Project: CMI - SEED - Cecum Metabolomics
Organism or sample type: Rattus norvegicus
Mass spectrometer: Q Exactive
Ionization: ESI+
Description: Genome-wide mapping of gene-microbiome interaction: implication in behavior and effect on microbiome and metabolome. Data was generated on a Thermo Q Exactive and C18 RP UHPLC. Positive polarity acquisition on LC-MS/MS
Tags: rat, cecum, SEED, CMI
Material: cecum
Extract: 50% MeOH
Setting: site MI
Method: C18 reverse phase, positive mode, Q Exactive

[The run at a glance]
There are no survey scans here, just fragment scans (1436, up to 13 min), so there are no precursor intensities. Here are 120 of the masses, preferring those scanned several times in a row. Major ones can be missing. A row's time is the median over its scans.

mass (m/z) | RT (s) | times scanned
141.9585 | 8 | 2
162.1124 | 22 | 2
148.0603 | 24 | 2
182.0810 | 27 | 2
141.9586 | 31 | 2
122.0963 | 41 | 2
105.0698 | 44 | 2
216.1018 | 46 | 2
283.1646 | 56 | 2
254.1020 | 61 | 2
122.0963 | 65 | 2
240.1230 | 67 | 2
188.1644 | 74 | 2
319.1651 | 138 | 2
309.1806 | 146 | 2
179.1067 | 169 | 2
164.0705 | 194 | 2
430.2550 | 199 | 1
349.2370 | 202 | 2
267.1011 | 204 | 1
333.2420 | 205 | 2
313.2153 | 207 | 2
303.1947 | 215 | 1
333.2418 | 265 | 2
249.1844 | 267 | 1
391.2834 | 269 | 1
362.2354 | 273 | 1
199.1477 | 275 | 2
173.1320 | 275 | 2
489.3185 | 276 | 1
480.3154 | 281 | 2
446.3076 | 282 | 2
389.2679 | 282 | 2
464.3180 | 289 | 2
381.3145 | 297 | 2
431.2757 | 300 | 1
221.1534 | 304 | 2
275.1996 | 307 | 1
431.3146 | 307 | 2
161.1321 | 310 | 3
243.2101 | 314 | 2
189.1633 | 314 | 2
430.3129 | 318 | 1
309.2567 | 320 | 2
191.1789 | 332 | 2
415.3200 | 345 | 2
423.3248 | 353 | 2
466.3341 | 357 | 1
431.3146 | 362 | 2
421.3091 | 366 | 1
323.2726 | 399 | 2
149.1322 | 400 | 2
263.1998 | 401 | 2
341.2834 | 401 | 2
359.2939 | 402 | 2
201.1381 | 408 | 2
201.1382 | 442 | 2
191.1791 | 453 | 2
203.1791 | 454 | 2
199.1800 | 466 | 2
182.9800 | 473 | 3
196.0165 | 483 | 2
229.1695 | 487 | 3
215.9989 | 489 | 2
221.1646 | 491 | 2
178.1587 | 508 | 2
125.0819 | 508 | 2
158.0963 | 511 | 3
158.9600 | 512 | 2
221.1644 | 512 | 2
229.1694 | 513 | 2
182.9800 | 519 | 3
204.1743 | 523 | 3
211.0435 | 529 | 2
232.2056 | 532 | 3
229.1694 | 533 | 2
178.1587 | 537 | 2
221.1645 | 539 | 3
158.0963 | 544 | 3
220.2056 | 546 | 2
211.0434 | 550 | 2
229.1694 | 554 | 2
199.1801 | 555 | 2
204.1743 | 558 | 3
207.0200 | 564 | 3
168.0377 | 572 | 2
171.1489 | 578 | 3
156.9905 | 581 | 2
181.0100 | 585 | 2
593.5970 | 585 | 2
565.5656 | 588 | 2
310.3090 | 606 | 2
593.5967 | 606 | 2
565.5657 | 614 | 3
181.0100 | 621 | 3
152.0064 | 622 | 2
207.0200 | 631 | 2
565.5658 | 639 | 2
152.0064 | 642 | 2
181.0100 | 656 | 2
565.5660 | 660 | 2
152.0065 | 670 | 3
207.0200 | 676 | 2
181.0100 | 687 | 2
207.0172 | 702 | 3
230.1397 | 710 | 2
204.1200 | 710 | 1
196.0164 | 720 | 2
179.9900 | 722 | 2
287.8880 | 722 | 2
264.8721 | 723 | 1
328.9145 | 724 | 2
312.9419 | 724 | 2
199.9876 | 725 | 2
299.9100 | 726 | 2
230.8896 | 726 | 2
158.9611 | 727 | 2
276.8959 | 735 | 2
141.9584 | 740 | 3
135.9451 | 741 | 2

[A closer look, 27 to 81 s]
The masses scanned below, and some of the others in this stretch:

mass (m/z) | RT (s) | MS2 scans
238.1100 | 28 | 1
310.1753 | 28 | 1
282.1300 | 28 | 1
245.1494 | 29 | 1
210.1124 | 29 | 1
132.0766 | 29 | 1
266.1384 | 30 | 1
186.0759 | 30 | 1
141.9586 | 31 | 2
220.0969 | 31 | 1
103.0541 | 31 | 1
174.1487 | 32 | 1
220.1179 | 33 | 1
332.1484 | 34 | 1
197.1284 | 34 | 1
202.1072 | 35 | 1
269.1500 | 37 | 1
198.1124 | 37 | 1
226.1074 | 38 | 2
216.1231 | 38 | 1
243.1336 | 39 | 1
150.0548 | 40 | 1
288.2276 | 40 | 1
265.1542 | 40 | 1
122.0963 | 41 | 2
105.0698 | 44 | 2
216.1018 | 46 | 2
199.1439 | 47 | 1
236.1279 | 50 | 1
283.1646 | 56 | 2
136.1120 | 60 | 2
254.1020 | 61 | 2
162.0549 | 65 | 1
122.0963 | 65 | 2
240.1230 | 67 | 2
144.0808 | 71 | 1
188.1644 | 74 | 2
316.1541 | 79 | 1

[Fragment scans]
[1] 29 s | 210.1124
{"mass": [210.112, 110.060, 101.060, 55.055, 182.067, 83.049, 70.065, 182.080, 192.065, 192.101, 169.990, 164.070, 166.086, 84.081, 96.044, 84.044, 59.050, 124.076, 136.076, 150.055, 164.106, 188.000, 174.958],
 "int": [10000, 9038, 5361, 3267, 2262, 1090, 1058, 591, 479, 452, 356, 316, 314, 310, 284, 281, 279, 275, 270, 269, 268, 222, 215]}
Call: Ion formula C11H16NO3+; adduct and structure open.
Fragment ions:
55.055 C4H7+
70.065 C4H8N+
83.049 C5H7O+
101.060 C5H9O2+
110.060 C6H8NO+
182.080 C9H12NO3+ (C2H4 lost)
192.101 C11H14NO2+ (H2O lost)
210.112 C11H16NO3+ (precursor)

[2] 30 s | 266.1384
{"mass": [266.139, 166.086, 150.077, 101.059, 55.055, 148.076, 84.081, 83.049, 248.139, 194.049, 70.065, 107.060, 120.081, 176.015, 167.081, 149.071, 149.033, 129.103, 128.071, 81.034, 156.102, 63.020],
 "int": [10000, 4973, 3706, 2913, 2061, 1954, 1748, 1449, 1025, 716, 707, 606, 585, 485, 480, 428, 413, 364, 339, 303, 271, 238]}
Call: Ion formula C14H20NO4+; adduct and structure open.
Fragment ions:
55.055 C4H7+
70.065 C4H8N+
81.034 C5H5O+
83.049 C5H7O+
84.081 C5H10N+
101.059 C5H9O2+
120.081 C8H10N+
128.071 C6H10NO2+
148.076 C9H10NO+
156.102 C8H14NO2+
166.086 C9H12NO2+
266.139 C14H20NO4+ (precursor)

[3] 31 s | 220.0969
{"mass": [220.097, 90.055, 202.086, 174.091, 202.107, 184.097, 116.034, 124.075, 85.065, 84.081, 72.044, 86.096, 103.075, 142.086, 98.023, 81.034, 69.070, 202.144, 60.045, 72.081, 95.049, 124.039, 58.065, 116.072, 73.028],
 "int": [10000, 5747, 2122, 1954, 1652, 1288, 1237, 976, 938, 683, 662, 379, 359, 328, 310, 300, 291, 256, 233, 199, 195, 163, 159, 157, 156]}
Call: Ion formula probably C12H14NO3+.
Fragment ions:
60.045 C2H6NO+
69.070 C5H9+
72.044 C3H6NO+
81.034 C5H5O+
84.081 C5H10N+
85.065 C5H9O+
90.055 C3H8NO2+
98.023 C4H4NO2+
116.034 C4H6NO3+
124.075 C7H10NO+ (C5H4O2 lost)
174.091 C11H12NO+ (CH2O2 lost)
202.086 C12H12NO2+ (H2O lost)
220.097 C12H14NO3+ (precursor)

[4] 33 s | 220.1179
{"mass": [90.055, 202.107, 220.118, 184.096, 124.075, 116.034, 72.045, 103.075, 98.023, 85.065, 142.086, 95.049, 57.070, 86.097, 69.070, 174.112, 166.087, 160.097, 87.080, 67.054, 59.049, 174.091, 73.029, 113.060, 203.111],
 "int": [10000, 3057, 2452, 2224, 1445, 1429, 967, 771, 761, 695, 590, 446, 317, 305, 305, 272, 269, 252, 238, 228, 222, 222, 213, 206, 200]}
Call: [M+H]+ of pantothenic acid (C9H17NO5); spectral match. CC(C)(CO)C(O)C(=O)NCCC(=O)O. Class: Organooxygen compounds.
Fragment ions:
57.070 C4H9+
59.049 C3H7O+
67.054 C5H7+
69.070 C5H9+
72.045 C3H6NO+
73.029 C3H5O2+
85.065 C5H9O+
86.097 C5H12N+
87.080 C5H11O+
90.055 C3H8NO2+
95.049 C6H7O+
98.023 C4H4NO2+
103.075 C5H11O2+ (piece *C(O)C(C)(C)CO)
113.060 C6H9O2+
116.034 C4H6NO3+ (piece *C(=O)NCCC(=O)O)
124.075 C7H10NO+
142.086 C7H12NO2+ (C2H6O3 lost)
160.097 C7H14NO3+ (piece *CNC(=O)C(O)C(C)(C)CO)
166.087 C9H12NO2+ (3 H2O lost)
174.112 C8H16NO3+ (CH2O2 lost)
184.096 C9H14NO3+ (2 H2O lost)
202.107 C9H16NO4+ (H2O lost)
220.118 C9H18NO5+ (precursor)

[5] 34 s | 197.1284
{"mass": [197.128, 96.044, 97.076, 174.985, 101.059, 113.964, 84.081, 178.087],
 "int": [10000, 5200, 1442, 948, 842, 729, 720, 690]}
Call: Ion formula C10H17N2O2+; adduct and structure open.
Structure candidates for C10H13NO2 [M+NH4]+, most likely first:
butyl pyridine-4-carboxylate, CCCCOC(=O)c1ccncc1, p=0.12
not listed, p=0.88
Fragment ions:
84.081 C5H10N+
96.044 C5H6NO+
97.076 C5H9N2+
101.059 C5H9O2+ (C5H8N2 lost)
197.128 C10H17N2O2+ (precursor)

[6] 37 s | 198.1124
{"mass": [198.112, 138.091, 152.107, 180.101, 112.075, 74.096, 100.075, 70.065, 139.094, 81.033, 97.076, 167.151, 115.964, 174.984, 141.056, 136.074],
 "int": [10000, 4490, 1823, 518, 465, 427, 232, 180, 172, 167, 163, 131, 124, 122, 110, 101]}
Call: Ion formula C10H16NO3+; adduct and structure open.
Fragment ions:
70.065 C4H8N+
74.096 C4H12N+
100.075 C5H10NO+ (C5H6O2 lost)
112.075 C6H10NO+ (C4H6O2 lost)
138.091 C8H12NO+ (C2H4O2 lost)
152.107 C9H14NO+ (CH2O2 lost)
180.101 C10H14NO2+ (H2O lost)
198.112 C10H16NO3+ (precursor)

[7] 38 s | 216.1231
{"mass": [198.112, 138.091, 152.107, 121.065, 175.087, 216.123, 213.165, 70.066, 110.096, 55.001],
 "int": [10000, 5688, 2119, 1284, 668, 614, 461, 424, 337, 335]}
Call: Likely formula C10H17NO4 ([M+H]+, ion C10H18NO4+).
Fragment ions:
70.066 C4H8N+
121.065 C8H9O+
138.091 C8H12NO+ (C2H6O3 lost)
152.107 C9H14NO+ (CH2O2 + H2O lost)
198.112 C10H16NO3+ (H2O lost)
216.123 C10H18NO4+ (precursor)

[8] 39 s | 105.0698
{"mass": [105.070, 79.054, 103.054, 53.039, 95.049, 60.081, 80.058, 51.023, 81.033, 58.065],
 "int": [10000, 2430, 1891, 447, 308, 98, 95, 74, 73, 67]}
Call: Ion formula C8H9+; adduct and structure open.
Fragment ions:
53.039 C4H5+ (C4H4 lost)
79.054 C6H7+ (C2H2 lost)
105.070 C8H9+ (precursor)

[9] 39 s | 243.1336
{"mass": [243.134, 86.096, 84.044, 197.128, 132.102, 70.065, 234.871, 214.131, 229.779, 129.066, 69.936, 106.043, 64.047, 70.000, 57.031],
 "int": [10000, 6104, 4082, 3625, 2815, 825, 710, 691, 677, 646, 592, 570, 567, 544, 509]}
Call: Likely formula C11H18N2O4 ([M+H]+, ion C11H19N2O4+). Class: Carboxylic acids and derivatives.
Structure candidates for C11H18N2O4 [M+H]+, most likely first:
3-(5-butan-2-yl-3,6-dioxopiperazin-2-yl)propanoic acid, CCC(C)C1NC(=O)C(CCC(=O)O)NC1=O, p=0.07
PyroglutamylIsoleucine, CCC(C)C(NC(=O)C1CCC(=O)N1)C(=O)O, p=0.06
Pyroglutamylleucine, CC(C)CC(NC(=O)C1CCC(=O)N1)C(=O)O, p=0.05
not listed, p=0.82
Fragment ions:
70.065 C4H8N+
84.044 C4H6NO+
86.096 C5H12N+
129.066 C5H9N2O2+
132.102 C6H14NO2+
197.128 C10H17N2O2+ (CH2O2 lost)
243.134 C11H19N2O4+ (precursor)

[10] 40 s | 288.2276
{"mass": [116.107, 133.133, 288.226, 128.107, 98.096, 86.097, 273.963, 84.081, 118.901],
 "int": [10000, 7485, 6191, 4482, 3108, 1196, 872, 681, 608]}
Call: Likely formula C14H29N3O3 ([M+H]+, ion C14H30N3O3+). Class: Carboxylic acids and derivatives.
Fragment ions:
84.081 C5H10N+
86.097 C5H12N+
98.096 C6H12N+
116.107 C6H14NO+
128.107 C7H14NO+
133.133 C6H17N2O+
288.226 C14H30N3O3+ (precursor)

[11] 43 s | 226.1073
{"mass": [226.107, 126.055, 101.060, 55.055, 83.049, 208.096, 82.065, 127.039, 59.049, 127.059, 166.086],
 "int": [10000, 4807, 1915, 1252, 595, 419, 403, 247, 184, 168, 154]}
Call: Likely formula C11H15NO4 ([M+H]+, ion C11H16NO4+).
Structure candidates for C11H15NO4 [M+H]+, most likely first:
5-(3-hydroxy-2-methyl-4-oxo-1-pyridinyl)pentanoic acid, Cc1c(O)c(=O)ccn1CCCCC(=O)O, p=0.17
Cc1cc(O)cc(=O)n1CCCCC(=O)O (in silico), p=0.06
not listed, p=0.77
Fragment ions:
55.055 C4H7+
82.065 C5H8N+
83.049 C5H7O+
101.060 C5H9O2+
126.055 C6H8NO2+
127.039 C6H7O3+ (C5H9NO lost)
208.096 C11H14NO3+ (H2O lost)
226.107 C11H16NO4+ (precursor)

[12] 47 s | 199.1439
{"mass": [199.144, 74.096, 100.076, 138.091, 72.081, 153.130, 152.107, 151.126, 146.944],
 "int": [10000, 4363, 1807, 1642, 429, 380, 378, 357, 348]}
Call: Ion formula C10H19N2O2+; adduct and structure open.
Structure candidates for C10H15NO2 [M+NH4]+, most likely first:
Etilefrine, CCNCC(O)c1cccc(O)c1, p=0.23
not listed, p=0.77
Fragment ions:
72.081 C4H10N+
74.096 C4H12N+
100.076 C5H10NO+ (C5H9NO lost)
138.091 C8H12NO+ (C2H7NO lost)
152.107 C9H14NO+ (CH5NO lost)
199.144 C10H19N2O2+ (precursor)

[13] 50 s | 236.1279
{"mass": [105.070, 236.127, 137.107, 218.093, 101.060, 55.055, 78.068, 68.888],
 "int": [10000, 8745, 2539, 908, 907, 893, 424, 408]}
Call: Ion formula C13H18NO3+; adduct and structure open.
Fragment ions:
55.055 C4H7+
101.060 C5H9O2+
105.070 C8H9+
236.127 C13H18NO3+ (precursor)

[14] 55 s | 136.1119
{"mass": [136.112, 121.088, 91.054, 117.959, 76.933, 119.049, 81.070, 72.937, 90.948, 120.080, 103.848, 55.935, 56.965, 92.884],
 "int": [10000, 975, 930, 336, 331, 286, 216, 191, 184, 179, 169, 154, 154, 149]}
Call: Ion formula C9H14N+; adduct and structure open.
Fragment ions:
81.070 C6H9+ (C3H5N lost)
91.054 C7H7+ (C2H7N lost)
120.080 C8H10N+ (CH4 lost)
121.088 C8H11N+•
136.112 C9H14N+ (precursor)

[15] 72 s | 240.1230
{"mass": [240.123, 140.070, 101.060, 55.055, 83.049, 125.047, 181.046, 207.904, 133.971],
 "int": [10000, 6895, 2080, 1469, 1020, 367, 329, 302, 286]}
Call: Ion formula C12H18NO4+; adduct and structure open.
Structure candidates for C12H17NO4 [M+H]+, most likely first:
CCc1c(O)c(=O)ccn1CCCCC(=O)O (in silico), p=0.17
not listed, p=0.83
Fragment ions:
55.055 C4H7+
83.049 C5H7O+
101.060 C5H9O2+
140.070 C7H10NO2+
240.123 C12H18NO4+ (precursor)

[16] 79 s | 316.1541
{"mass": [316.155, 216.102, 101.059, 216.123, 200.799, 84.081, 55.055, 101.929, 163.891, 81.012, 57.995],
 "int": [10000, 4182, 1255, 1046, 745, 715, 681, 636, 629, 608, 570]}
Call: Ion formula C18H22NO4+; adduct and structure open.
Fragment ions:
55.055 C4H7+
84.081 C5H10N+
101.059 C5H9O2+
216.102 C13H14NO2+
216.123 C10H18NO4+
316.155 C18H22NO4+ (precursor)

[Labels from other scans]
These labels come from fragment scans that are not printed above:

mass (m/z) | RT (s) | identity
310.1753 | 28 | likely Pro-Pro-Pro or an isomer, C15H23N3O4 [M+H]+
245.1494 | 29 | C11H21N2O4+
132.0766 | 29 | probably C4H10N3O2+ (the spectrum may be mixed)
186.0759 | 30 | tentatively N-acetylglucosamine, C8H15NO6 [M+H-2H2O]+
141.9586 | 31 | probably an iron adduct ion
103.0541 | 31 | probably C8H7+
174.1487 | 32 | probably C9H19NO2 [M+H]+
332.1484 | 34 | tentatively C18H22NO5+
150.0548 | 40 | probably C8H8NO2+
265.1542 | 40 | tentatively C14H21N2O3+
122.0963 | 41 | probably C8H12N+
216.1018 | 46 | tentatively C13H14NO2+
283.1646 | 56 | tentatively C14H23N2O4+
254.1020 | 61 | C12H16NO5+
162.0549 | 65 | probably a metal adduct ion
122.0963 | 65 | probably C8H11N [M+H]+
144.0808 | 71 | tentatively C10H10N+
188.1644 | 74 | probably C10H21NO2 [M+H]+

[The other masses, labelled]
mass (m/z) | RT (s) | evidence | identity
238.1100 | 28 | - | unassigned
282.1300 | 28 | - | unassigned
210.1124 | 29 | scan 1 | C11H16NO3+
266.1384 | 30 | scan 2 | C14H20NO4+
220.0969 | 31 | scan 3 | tentatively C12H14NO3+
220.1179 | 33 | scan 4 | putatively pantothenic acid, C9H17NO5 [M+H]+
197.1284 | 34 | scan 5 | C10H17N2O2+
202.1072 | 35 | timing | probably [M+H-H2O]+ of the molecule that gives 220.1179 (putatively pantothenic acid)
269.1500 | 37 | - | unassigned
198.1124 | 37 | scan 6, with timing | probably [M+H-H2O]+ of the molecule that gives 216.1231 (C10H17NO4)
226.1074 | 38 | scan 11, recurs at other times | probably C11H15NO4 [M+H]+ (perhaps background, or a peak's tail)
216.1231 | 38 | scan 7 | probably C10H17NO4 [M+H]+
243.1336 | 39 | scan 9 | probably C11H18N2O4 [M+H]+
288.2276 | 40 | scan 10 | probably C14H29N3O3 [M+H]+
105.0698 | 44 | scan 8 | C8H9+
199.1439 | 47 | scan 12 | C10H19N2O2+
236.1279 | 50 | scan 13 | C13H18NO3+
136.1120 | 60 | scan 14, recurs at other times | C9H14N+ (perhaps background, or a peak's tail)
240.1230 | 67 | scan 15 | C12H18NO4+
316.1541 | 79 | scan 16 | C18H22NO4+

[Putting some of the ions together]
- At 33 s, 2 masses probably come from one molecule, putatively pantothenic acid (C9H17NO5): 220.1179 [M+H]+ and 202.1072 [M+H-H2O]+.
- At 38 s, 2 masses probably come from one molecule, C10H17NO4: 216.1231 [M+H]+ and 198.1124 [M+H-H2O]+.